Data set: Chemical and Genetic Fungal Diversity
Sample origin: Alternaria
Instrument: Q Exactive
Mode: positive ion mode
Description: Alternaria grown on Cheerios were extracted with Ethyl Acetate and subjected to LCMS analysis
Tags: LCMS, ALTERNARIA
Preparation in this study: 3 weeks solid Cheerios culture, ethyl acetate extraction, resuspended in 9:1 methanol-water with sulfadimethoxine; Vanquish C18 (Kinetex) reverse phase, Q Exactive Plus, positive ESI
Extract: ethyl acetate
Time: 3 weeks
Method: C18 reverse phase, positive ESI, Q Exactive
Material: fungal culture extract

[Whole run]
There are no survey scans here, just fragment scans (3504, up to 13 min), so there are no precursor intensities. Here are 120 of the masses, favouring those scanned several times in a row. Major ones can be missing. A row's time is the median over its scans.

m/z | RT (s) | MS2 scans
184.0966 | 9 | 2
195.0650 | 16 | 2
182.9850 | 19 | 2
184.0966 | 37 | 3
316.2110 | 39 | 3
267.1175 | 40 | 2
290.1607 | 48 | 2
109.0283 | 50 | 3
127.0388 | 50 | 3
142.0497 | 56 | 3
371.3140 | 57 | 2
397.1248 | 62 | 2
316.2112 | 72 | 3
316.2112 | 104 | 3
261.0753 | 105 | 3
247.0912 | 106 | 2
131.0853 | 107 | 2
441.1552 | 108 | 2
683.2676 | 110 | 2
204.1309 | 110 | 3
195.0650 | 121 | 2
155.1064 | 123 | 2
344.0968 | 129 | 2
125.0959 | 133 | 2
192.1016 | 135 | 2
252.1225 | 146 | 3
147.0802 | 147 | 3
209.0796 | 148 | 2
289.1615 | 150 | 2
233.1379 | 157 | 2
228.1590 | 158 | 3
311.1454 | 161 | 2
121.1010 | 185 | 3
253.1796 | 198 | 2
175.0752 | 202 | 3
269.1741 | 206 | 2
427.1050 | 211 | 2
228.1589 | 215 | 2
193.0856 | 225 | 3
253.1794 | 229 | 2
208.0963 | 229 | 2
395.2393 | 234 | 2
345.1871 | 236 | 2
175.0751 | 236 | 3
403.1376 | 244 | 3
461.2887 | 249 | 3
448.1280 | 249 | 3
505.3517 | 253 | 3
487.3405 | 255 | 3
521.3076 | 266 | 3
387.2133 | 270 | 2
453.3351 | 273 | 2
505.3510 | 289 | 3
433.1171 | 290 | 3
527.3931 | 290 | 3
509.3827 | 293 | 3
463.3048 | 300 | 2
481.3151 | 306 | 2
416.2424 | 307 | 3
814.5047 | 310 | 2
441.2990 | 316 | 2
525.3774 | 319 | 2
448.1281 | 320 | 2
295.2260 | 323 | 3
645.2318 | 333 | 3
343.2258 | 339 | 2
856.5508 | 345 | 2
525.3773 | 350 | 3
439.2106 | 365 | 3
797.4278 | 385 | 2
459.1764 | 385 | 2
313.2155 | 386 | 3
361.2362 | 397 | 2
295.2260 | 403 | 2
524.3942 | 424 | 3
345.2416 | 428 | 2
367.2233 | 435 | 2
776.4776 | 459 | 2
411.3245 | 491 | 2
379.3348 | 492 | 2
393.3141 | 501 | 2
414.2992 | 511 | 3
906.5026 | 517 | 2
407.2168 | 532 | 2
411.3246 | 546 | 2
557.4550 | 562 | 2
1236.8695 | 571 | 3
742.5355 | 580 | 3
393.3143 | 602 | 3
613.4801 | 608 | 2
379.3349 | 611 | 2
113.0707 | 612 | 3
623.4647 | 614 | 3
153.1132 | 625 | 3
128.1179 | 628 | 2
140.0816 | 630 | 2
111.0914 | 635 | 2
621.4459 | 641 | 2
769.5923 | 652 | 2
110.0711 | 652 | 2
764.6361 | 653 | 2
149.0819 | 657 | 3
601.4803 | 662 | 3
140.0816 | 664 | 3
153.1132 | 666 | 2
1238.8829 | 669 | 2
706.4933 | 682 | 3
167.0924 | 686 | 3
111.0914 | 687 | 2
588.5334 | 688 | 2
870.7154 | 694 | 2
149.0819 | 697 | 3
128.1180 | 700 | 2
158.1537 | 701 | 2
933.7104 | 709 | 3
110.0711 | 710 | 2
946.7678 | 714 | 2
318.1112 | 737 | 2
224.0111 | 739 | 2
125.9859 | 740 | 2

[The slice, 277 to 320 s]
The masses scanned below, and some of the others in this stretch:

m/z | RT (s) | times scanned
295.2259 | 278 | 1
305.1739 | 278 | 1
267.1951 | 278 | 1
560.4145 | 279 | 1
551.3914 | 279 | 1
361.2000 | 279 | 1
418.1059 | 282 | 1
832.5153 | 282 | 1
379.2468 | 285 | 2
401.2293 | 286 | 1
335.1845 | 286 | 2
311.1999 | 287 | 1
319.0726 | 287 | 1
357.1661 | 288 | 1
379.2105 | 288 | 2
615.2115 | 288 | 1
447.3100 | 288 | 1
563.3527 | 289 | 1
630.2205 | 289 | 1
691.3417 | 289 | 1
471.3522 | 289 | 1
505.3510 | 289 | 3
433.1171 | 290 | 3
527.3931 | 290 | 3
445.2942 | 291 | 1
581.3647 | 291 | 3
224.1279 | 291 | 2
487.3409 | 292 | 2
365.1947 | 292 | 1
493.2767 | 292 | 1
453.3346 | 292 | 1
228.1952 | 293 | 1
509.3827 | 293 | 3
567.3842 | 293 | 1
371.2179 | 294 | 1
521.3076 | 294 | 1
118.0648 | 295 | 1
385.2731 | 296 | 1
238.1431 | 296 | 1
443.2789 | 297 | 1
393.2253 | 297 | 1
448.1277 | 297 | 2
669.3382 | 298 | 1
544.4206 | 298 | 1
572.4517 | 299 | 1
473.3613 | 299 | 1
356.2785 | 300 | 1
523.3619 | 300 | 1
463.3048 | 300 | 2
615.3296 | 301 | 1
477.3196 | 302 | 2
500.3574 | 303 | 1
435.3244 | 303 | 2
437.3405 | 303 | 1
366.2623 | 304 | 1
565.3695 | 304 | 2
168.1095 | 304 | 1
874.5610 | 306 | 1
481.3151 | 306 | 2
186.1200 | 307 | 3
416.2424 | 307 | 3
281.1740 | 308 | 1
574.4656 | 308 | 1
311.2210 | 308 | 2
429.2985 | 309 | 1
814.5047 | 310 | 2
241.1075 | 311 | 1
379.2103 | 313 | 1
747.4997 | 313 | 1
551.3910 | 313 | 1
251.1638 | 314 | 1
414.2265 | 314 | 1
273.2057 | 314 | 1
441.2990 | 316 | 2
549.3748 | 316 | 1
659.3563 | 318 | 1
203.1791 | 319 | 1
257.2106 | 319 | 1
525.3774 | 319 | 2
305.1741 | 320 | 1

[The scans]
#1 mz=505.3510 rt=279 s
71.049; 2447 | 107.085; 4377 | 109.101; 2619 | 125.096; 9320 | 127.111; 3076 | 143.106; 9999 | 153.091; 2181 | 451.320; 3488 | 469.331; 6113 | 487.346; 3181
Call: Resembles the [M+H-H2O]+ spectrum of Cycloastragenol (CC(C)(O)C1CCC(C)(C2C(O)CC3(C)C4CC(O)C5C(C)(C)C(O)CCC56CC46CCC23C)O1, m/z 473.3625); the precursor differs by +O2. 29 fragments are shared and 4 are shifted. That gives C30H49O6+. The scaffold is a hypothesis.
Peaks: 71.049: C4H7O+; 107.085: C8H11+; 109.101: C8H13+; 125.096: C8H13O+; 127.111: C8H15O+; 143.106: C8H15O2+; 153.091: C9H13O2+; 451.320: C30H43O3+ (loss of 3 H2O); 469.331: C30H45O4+ (loss of 2 H2O)

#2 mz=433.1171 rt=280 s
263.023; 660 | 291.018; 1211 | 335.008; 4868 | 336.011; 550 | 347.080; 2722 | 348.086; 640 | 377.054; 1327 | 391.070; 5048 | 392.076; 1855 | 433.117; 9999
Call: Neutral losses: C3H6 to 391.070, C4H8 to 377.054. Formula candidates: C27H17N2O4+ 0.79. Top candidate: [M+H]+ of C27H16N2O4.

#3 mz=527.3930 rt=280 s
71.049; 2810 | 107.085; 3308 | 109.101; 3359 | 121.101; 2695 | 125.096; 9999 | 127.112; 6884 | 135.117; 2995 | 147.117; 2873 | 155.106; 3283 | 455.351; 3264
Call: Ion C30H55O7+, likely [M+H]+ of C30H54O7; structure open. Confidence 0.93. Likely class: Prenol lipids.
Peaks: 71.049: C4H7O+; 107.085: C8H11+; 109.101: C8H13+; 125.096: C8H13O+; 127.112: C8H15O+; 135.117: C10H15+; 147.117: C11H15+; 155.106: C9H15O2+; 455.351: C30H47O3+

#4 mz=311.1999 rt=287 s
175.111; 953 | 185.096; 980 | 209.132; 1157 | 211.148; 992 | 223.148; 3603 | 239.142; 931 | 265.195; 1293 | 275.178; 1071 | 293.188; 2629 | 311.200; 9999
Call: The ion is C21H27O2+. Confidence 1.00.
Peaks: 175.111: C12H15O+; 185.096: C13H13O+; 209.132: C16H17+; 211.148: C16H19+; 223.148: C17H19+ (loss of C4H8O2); 239.142: C17H19O+ (loss of C4H8O); 265.195: C20H25+ (loss of CH2O2); 311.200: C21H27O2+ (precursor)
Ranked candidates for C21H30O4 [M+H-2H2O]+: CC12C=CCC=C1CCC1C2C(O)CC2(C)C1CCC2(O)C(=O)CO, p=0.06; CC12CCC(O)CC1=CCC1C2C(=O)CC2(C)C(C(=O)CO)CCC12, p=0.06; CC1=C(C=CC2=CCCC3(C)C2CCC3(O)C(=O)CO)CC(O)CC1, p=0.04; none of these, p=0.84

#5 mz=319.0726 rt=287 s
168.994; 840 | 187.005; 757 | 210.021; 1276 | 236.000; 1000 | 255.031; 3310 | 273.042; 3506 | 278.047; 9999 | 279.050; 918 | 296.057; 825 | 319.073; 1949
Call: Probably not a sample metabolite as such: iron adduct ion, FeC14H19N2O3+. Confidence 0.60.

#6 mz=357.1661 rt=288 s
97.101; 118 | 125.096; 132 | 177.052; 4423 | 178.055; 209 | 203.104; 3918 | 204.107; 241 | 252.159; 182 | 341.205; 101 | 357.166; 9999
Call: Ion C19H26NaO5+, likely [M+Na]+ of C19H26O5; structure open. Confidence 0.92.
Peaks: 177.052: C8H10NaO3+; 203.104: C11H16NaO2+; 357.166: C19H26NaO5+ (precursor)

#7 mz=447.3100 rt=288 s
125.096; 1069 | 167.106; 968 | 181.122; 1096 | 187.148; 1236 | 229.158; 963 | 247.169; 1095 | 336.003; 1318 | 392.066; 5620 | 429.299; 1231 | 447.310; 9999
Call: The ion is C27H43O5+. Confidence 0.98. Likely class: Steroids and steroid derivatives.
Peaks: 125.096: C8H13O+; 167.106: C10H15O2+; 181.122: C11H17O2+; 187.148: C14H19+; 229.158: C16H21O+; 247.169: C16H23O2+; 429.299: C27H41O4+ (loss of H2O); 447.310: C27H43O5+ (precursor)

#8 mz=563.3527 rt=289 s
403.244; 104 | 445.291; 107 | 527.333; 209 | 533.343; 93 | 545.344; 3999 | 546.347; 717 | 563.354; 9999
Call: Ion C30H52NaO8+, likely [M+Na]+ of C30H52O8; structure open. Confidence 0.98. Likely class: Prenol lipids.
Peaks: 545.344: C30H50NaO7+ (loss of H2O); 563.354: C30H52NaO8+ (precursor)

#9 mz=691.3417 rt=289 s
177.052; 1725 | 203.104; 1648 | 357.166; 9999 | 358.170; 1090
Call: Appears at about the same time as scan 6, and together they fit one molecule, C19H26O5, as [M+Na]+ there and [2M+Na]+ here. Without that clue: Formula candidates: C38H52NaO10+ 0.13.

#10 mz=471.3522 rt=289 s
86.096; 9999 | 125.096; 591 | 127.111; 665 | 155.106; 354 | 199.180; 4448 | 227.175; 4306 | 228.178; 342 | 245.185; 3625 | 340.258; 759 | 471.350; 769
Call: Ion C24H47N4O5+, likely [M+H]+ of C24H46N4O5; structure open. Confidence 0.97.
Peaks: 86.096: C5H12N+; 125.096: C8H13O+; 127.111: C8H15O+; 199.180: C11H23N2O+; 227.175: C12H23N2O2+; 245.185: C12H25N2O3+; 340.258: C18H34N3O3+; 471.350: C24H47N4O5+ (precursor)

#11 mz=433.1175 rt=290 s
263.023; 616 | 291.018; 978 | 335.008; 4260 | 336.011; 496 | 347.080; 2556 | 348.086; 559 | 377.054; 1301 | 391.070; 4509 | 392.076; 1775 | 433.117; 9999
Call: Neutral losses: C3H6 to 391.070, C4H8 to 377.054. Formula candidates: C27H17N2O4+ 0.78; C19H21N4O6S+ 0.09. Top candidate: [M+H]+ of C27H16N2O4.

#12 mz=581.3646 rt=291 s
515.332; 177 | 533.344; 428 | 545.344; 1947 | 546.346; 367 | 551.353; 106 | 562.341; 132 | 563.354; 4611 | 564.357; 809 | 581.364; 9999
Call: Ion C30H54NaO9+, likely [M+Na]+ of C30H54O9; structure open. Confidence 0.93.
Peaks: 533.344: C29H50NaO7+ (loss of CH4O2); 563.354: C30H52NaO8+ (loss of H2O); 581.364: C30H54NaO9+ (precursor)

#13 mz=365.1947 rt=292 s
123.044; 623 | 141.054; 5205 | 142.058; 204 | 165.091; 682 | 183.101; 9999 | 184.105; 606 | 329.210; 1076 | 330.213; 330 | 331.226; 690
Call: The ion is C20H29O6+. Confidence 0.97.
Peaks: 123.044: C7H7O2+; 141.054: C7H9O3+; 165.091: C10H13O2+; 183.101: C10H15O3+

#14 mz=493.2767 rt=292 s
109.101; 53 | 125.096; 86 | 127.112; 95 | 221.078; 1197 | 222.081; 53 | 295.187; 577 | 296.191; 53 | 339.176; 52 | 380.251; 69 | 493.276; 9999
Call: Tentative composition C25H42NaO8+. Confidence 0.51.
Peaks: 109.101: C8H13+; 125.096: C8H13O+; 127.112: C8H15O+; 221.078: C10H14NaO4+; 295.187: C15H28NaO4+; 493.276: C25H42NaO8+ (precursor)

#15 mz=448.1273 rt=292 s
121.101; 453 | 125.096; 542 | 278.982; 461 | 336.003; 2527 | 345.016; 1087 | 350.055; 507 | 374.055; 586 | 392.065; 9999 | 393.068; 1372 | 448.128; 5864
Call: Reads as metal adduct ion. Confidence 0.50.

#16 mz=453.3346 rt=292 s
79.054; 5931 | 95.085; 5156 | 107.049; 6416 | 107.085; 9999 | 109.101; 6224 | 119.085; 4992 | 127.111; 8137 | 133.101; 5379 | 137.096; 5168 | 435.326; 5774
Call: The ion is C30H45O3+. Confidence 1.00.
Peaks: 79.054: C6H7+; 95.085: C7H11+; 107.049: C7H7O+; 107.085: C8H11+; 109.101: C8H13+; 119.085: C9H11+; 127.111: C8H15O+; 133.101: C10H13+; 137.096: C9H13O+; 435.326: C30H43O2+ (loss of H2O)

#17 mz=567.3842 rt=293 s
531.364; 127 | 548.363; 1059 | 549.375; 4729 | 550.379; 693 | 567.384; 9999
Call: Neutral losses: H2O to 549.375. Formula candidates: C27H55N2O10+ 0.57; C30H56NaO8+ 0.18. Top candidate: [M+H]+ of C27H54N2O10.

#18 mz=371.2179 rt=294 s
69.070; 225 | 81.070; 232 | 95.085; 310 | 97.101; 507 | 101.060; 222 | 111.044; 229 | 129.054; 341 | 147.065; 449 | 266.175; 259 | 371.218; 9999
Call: Ion C21H32NaO4+, likely [M+Na]+ of C21H32O4; structure open. This scan alone may not settle the call. Confidence 0.79.
Peaks: 69.070: C5H9+; 81.070: C6H9+; 95.085: C7H11+; 97.101: C7H13+; 101.060: C5H9O2+; 111.044: C6H7O2+; 129.054: C6H9O3+; 147.065: C6H11O4+; 371.218: C21H32NaO4+ (precursor)

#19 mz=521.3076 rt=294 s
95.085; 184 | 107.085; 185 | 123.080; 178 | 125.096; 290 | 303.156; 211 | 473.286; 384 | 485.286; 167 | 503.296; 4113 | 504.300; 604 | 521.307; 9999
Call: Ion C27H46NaO8+, likely [M+Na]+ of C27H46O8; structure open. Confidence 0.76.
Peaks: 95.085: C7H11+; 107.085: C8H11+; 123.080: C8H11O+; 125.096: C8H13O+; 303.156: C16H24NaO4+; 473.286: C26H42NaO6+ (loss of CH4O2); 503.296: C27H44NaO7+ (loss of H2O); 521.307: C27H46NaO8+ (precursor)

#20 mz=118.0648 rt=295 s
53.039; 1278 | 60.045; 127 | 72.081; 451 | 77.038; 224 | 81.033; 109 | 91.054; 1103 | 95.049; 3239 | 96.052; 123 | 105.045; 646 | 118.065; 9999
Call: Tentative composition C8H8N+.

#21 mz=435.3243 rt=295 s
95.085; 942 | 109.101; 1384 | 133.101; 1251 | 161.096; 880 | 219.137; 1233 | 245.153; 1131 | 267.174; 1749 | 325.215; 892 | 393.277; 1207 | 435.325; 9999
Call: The ion is C30H43O2+. Confidence 0.99.
Peaks: 95.085: C7H11+; 109.101: C8H13+; 133.101: C10H13+; 161.096: C11H13O+; 219.137: C14H19O2+; 245.153: C16H21O2+; 267.174: C19H23O+; 325.215: C22H29O2+; 393.277: C27H37O2+ (loss of C3H6); 435.325: C30H43O2+ (precursor)

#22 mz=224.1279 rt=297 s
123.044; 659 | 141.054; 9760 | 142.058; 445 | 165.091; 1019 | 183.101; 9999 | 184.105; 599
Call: The ion is C12H18NO3+. This ion alone may not settle the call. Confidence 0.91.
Peaks: 123.044: C7H7O2+; 141.054: C7H9O3+ (loss of C5H9N); 165.091: C10H13O2+ (loss of C2H5NO); 183.101: C10H15O3+ (loss of C2H3N)

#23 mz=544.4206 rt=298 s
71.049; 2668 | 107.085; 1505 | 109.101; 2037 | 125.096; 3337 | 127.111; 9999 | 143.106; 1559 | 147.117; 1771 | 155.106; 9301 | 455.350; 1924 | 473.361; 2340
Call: Tentative composition C30H58NO7+. This ion alone may not settle the call. Confidence 0.60.
Peaks: 71.049: C4H7O+; 107.085: C8H11+; 109.101: C8H13+; 125.096: C8H13O+; 127.111: C8H15O+; 143.106: C8H15O2+; 147.117: C11H15+; 155.106: C9H15O2+; 455.350: C30H47O3+; 473.361: C30H49O4+

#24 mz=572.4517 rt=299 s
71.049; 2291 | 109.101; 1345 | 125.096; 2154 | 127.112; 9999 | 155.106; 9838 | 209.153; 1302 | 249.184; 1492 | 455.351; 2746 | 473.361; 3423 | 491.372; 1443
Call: Ion C32H62NO7+, likely [M+NH4]+ of C32H58O7; structure open. Confidence 0.96. Likely class: Prenol lipids.
Peaks: 71.049: C4H7O+; 109.101: C8H13+; 125.096: C8H13O+; 127.112: C8H15O+; 155.106: C9H15O2+; 209.153: C13H21O2+; 249.184: C16H25O2+; 455.351: C30H47O3+; 473.361: C30H49O4+; 491.372: C30H51O5+

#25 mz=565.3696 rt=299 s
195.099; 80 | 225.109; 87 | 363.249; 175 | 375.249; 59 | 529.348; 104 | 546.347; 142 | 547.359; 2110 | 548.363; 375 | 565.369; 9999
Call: Ion C30H54NaO8+, likely [M+Na]+ of C30H54O8; structure open. Confidence 0.86. Likely class: Prenol lipids.
Peaks: 225.109: C10H18NaO4+; 363.249: C20H36NaO4+; 547.359: C30H52NaO7+ (loss of H2O); 565.369: C30H54NaO8+ (precursor)

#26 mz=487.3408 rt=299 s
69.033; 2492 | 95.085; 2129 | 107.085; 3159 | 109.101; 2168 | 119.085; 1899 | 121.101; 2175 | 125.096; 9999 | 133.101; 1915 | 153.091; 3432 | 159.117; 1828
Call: The ion is C30H47O5+. Confidence 1.00. Likely class: Prenol lipids.
Peaks: 69.033: C4H5O+; 95.085: C7H11+; 107.085: C8H11+; 109.101: C8H13+; 119.085: C9H11+; 125.096: C8H13O+; 133.101: C10H13+; 153.091: C9H13O2+; 159.117: C12H15+

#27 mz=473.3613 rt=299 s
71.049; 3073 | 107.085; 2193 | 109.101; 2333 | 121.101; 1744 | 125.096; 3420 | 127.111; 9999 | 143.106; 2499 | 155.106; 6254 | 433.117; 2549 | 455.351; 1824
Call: The ion is C30H49O4+. Confidence 1.00.
Peaks: 71.049: C4H7O+; 107.085: C8H11+; 109.101: C8H13+; 125.096: C8H13O+; 127.111: C8H15O+; 143.106: C8H15O2+; 155.106: C9H15O2+; 455.351: C30H47O3+ (loss of H2O)

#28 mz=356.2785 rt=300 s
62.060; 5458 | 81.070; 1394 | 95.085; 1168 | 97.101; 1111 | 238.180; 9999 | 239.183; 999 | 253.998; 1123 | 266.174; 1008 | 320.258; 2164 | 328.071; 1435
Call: Ion C20H38NO4+, likely [M+H]+ of C20H37NO4; structure open. Confidence 0.90. Likely class: Organonitrogen compounds.
Peaks: 62.060: C2H8NO+; 81.070: C6H9+; 95.085: C7H11+; 97.101: C7H13+; 238.180: C14H24NO2+; 320.258: C20H34NO2+ (loss of 2 H2O)

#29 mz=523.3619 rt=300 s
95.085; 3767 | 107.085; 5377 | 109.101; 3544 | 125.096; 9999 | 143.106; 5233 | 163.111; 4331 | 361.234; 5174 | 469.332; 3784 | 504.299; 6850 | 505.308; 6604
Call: Ion C30H51O7+, likely [M+H]+ of C30H50O7; structure open. Confidence 0.88. Likely class: Prenol lipids.
Peaks: 95.085: C7H11+; 107.085: C8H11+; 109.101: C8H13+; 125.096: C8H13O+; 143.106: C8H15O2+; 163.111: C11H15O+; 469.332: C30H45O4+ (loss of 3 H2O)

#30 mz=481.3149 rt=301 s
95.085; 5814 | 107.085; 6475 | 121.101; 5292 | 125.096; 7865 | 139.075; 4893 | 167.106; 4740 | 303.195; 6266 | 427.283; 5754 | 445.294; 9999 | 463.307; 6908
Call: Ion C27H45O7+, likely [M+H]+ of C27H44O7; structure open. Confidence 0.78.
Peaks: 95.085: C7H11+; 107.085: C8H11+; 125.096: C8H13O+; 139.075: C8H11O2+; 167.106: C10H15O2+; 303.195: C19H27O3+; 427.283: C27H39O4+ (loss of 3 H2O); 445.294: C27H41O5+ (loss of 2 H2O)

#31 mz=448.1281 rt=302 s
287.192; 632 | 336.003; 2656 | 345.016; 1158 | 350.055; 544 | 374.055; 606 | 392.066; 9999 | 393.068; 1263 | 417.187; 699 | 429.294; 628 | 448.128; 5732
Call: Reads as metal adduct ion. Confidence 0.50.

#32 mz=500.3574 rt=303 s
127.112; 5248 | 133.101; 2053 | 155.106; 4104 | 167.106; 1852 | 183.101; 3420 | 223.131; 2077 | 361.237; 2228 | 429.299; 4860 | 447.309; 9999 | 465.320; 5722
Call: Neutral losses: H2O + NH3 to 465.320. Formula candidates: C27H50NO7+ 0.64. Assuming C27H50NO7+: assigned product ions: 465.320 C27H45O6+, 447.309 C27H43O5+, 429.299 C27H41O4+, 183.101 C10H15O3+, 167.106 C10H15O2+, 155.106 C9H15O2+, 133.101 C10H13+, 127.112 C8H15O+.

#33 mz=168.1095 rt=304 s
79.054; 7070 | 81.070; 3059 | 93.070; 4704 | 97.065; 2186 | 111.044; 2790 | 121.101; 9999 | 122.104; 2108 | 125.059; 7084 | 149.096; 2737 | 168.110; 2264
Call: Ion C10H15O2+, likely [M+H]+ of C10H14O2; structure open. The selected precursor is its M+1 isotope peak. Confidence 0.73.

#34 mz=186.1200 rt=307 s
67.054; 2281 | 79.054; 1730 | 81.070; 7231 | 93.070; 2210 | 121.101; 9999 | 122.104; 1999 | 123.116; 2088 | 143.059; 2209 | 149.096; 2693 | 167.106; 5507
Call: Ion C10H17O3+, likely [M+H]+ of C10H16O3; structure open. The selected precursor is its M+1 isotope peak. Confidence 0.88.

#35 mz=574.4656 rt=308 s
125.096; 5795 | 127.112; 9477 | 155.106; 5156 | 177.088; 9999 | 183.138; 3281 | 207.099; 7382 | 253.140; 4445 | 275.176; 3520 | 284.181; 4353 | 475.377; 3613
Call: Small ions: 155.106 C9H15O2+, 127.112 C8H15O+, 125.096 C8H13O+.

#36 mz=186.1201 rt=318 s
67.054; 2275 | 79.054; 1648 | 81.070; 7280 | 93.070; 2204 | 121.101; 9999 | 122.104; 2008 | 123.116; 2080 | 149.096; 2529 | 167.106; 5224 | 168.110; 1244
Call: Ion C10H17O3+, likely [M+H]+ of C10H16O3; structure open. The selected precursor is its M+1 isotope peak. Confidence 0.88.

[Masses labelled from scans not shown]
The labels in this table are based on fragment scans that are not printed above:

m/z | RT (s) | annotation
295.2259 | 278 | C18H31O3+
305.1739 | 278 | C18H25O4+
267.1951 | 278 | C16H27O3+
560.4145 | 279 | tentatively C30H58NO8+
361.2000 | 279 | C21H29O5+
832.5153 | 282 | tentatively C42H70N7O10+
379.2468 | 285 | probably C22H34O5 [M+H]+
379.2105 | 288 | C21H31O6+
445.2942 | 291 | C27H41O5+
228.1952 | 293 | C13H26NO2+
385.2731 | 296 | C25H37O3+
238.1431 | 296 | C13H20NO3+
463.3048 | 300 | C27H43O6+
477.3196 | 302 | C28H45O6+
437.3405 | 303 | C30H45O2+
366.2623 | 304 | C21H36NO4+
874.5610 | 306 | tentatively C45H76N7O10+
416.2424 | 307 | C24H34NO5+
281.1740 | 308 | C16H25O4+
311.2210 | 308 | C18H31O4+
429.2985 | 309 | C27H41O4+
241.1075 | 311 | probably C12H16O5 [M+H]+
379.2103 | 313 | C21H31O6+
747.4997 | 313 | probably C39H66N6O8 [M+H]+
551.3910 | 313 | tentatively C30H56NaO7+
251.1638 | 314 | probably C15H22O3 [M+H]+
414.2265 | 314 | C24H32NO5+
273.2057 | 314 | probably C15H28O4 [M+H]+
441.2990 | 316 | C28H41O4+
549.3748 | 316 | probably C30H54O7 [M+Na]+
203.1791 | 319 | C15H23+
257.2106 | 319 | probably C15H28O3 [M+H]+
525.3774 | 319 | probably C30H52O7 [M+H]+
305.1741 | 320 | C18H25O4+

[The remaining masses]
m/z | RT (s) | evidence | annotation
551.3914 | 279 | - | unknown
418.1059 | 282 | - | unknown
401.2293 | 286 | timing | probably [M+Na]+ of the molecule that gives 379.2468 (C22H34O5)
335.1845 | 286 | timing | probably [M+H]+ of the molecule that gives 357.1661 (C19H26O5)
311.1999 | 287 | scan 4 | C21H27O2+
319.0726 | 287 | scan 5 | probably an iron adduct ion
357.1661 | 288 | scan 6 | probably C19H26O5 [M+Na]+
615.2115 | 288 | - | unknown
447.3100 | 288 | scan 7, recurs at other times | C27H43O5+ (perhaps background, or a peak's tail)
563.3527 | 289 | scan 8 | probably C30H52O8 [M+Na]+
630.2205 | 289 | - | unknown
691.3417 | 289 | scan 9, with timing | probably [2M+Na]+ of the molecule that gives 357.1661 (C19H26O5)
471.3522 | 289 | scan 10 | probably C24H46N4O5 [M+H]+
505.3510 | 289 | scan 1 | C30H49O6+
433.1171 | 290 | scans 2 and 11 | unknown
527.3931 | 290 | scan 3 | probably C30H54O7 [M+H]+
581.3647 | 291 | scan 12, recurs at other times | probably C30H54O9 [M+Na]+ (perhaps background, or a peak's tail)
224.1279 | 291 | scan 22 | probably C12H18NO3+
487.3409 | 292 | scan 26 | C30H47O5+
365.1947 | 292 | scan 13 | C20H29O6+
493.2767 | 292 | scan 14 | tentatively C25H42NaO8+
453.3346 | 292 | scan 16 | C30H45O3+
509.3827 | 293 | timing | probably [M+H-H2O]+ of the molecule that gives 527.3931 (C30H54O7)
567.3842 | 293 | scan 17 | unknown
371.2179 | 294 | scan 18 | probably C21H32O4 [M+Na]+
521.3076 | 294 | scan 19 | probably C27H46O8 [M+Na]+
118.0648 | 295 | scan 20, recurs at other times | tentatively C8H8N+ (perhaps background, or a peak's tail)
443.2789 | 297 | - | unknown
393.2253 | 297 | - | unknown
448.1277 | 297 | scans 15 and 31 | probably a metal adduct ion
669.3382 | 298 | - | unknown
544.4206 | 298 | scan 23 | tentatively C30H58NO7+
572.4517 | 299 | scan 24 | probably C32H58O7 [M+NH4]+
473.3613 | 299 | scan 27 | C30H49O4+
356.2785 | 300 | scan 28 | probably C20H37NO4 [M+H]+
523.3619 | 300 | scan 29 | probably C30H50O7 [M+H]+
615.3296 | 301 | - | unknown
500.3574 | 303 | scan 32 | unknown
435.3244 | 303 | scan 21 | C30H43O2+
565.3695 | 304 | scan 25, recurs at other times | probably C30H54O8 [M+Na]+ (perhaps background, or a peak's tail)
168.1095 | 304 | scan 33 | perhaps an isotope peak of C10H15O2+
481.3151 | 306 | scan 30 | probably C27H44O7 [M+H]+
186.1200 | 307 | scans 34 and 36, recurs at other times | perhaps an isotope peak of C10H17O3+ (perhaps background, or a peak's tail)
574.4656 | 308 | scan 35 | unknown
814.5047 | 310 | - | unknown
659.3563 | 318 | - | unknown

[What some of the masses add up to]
- At 285 s, 2 masses probably come from one molecule, C22H34O5: 379.2468 [M+H]+ and 401.2293 [M+Na]+.
- At 288 s, 3 masses probably come from one molecule, C19H26O5: 357.1661 [M+Na]+, 335.1845 [M+H]+ and 691.3417 [2M+Na]+.
- At 290 s, 2 masses probably come from one molecule, C30H54O7: 527.3931 [M+H]+ and 509.3827 [M+H-H2O]+.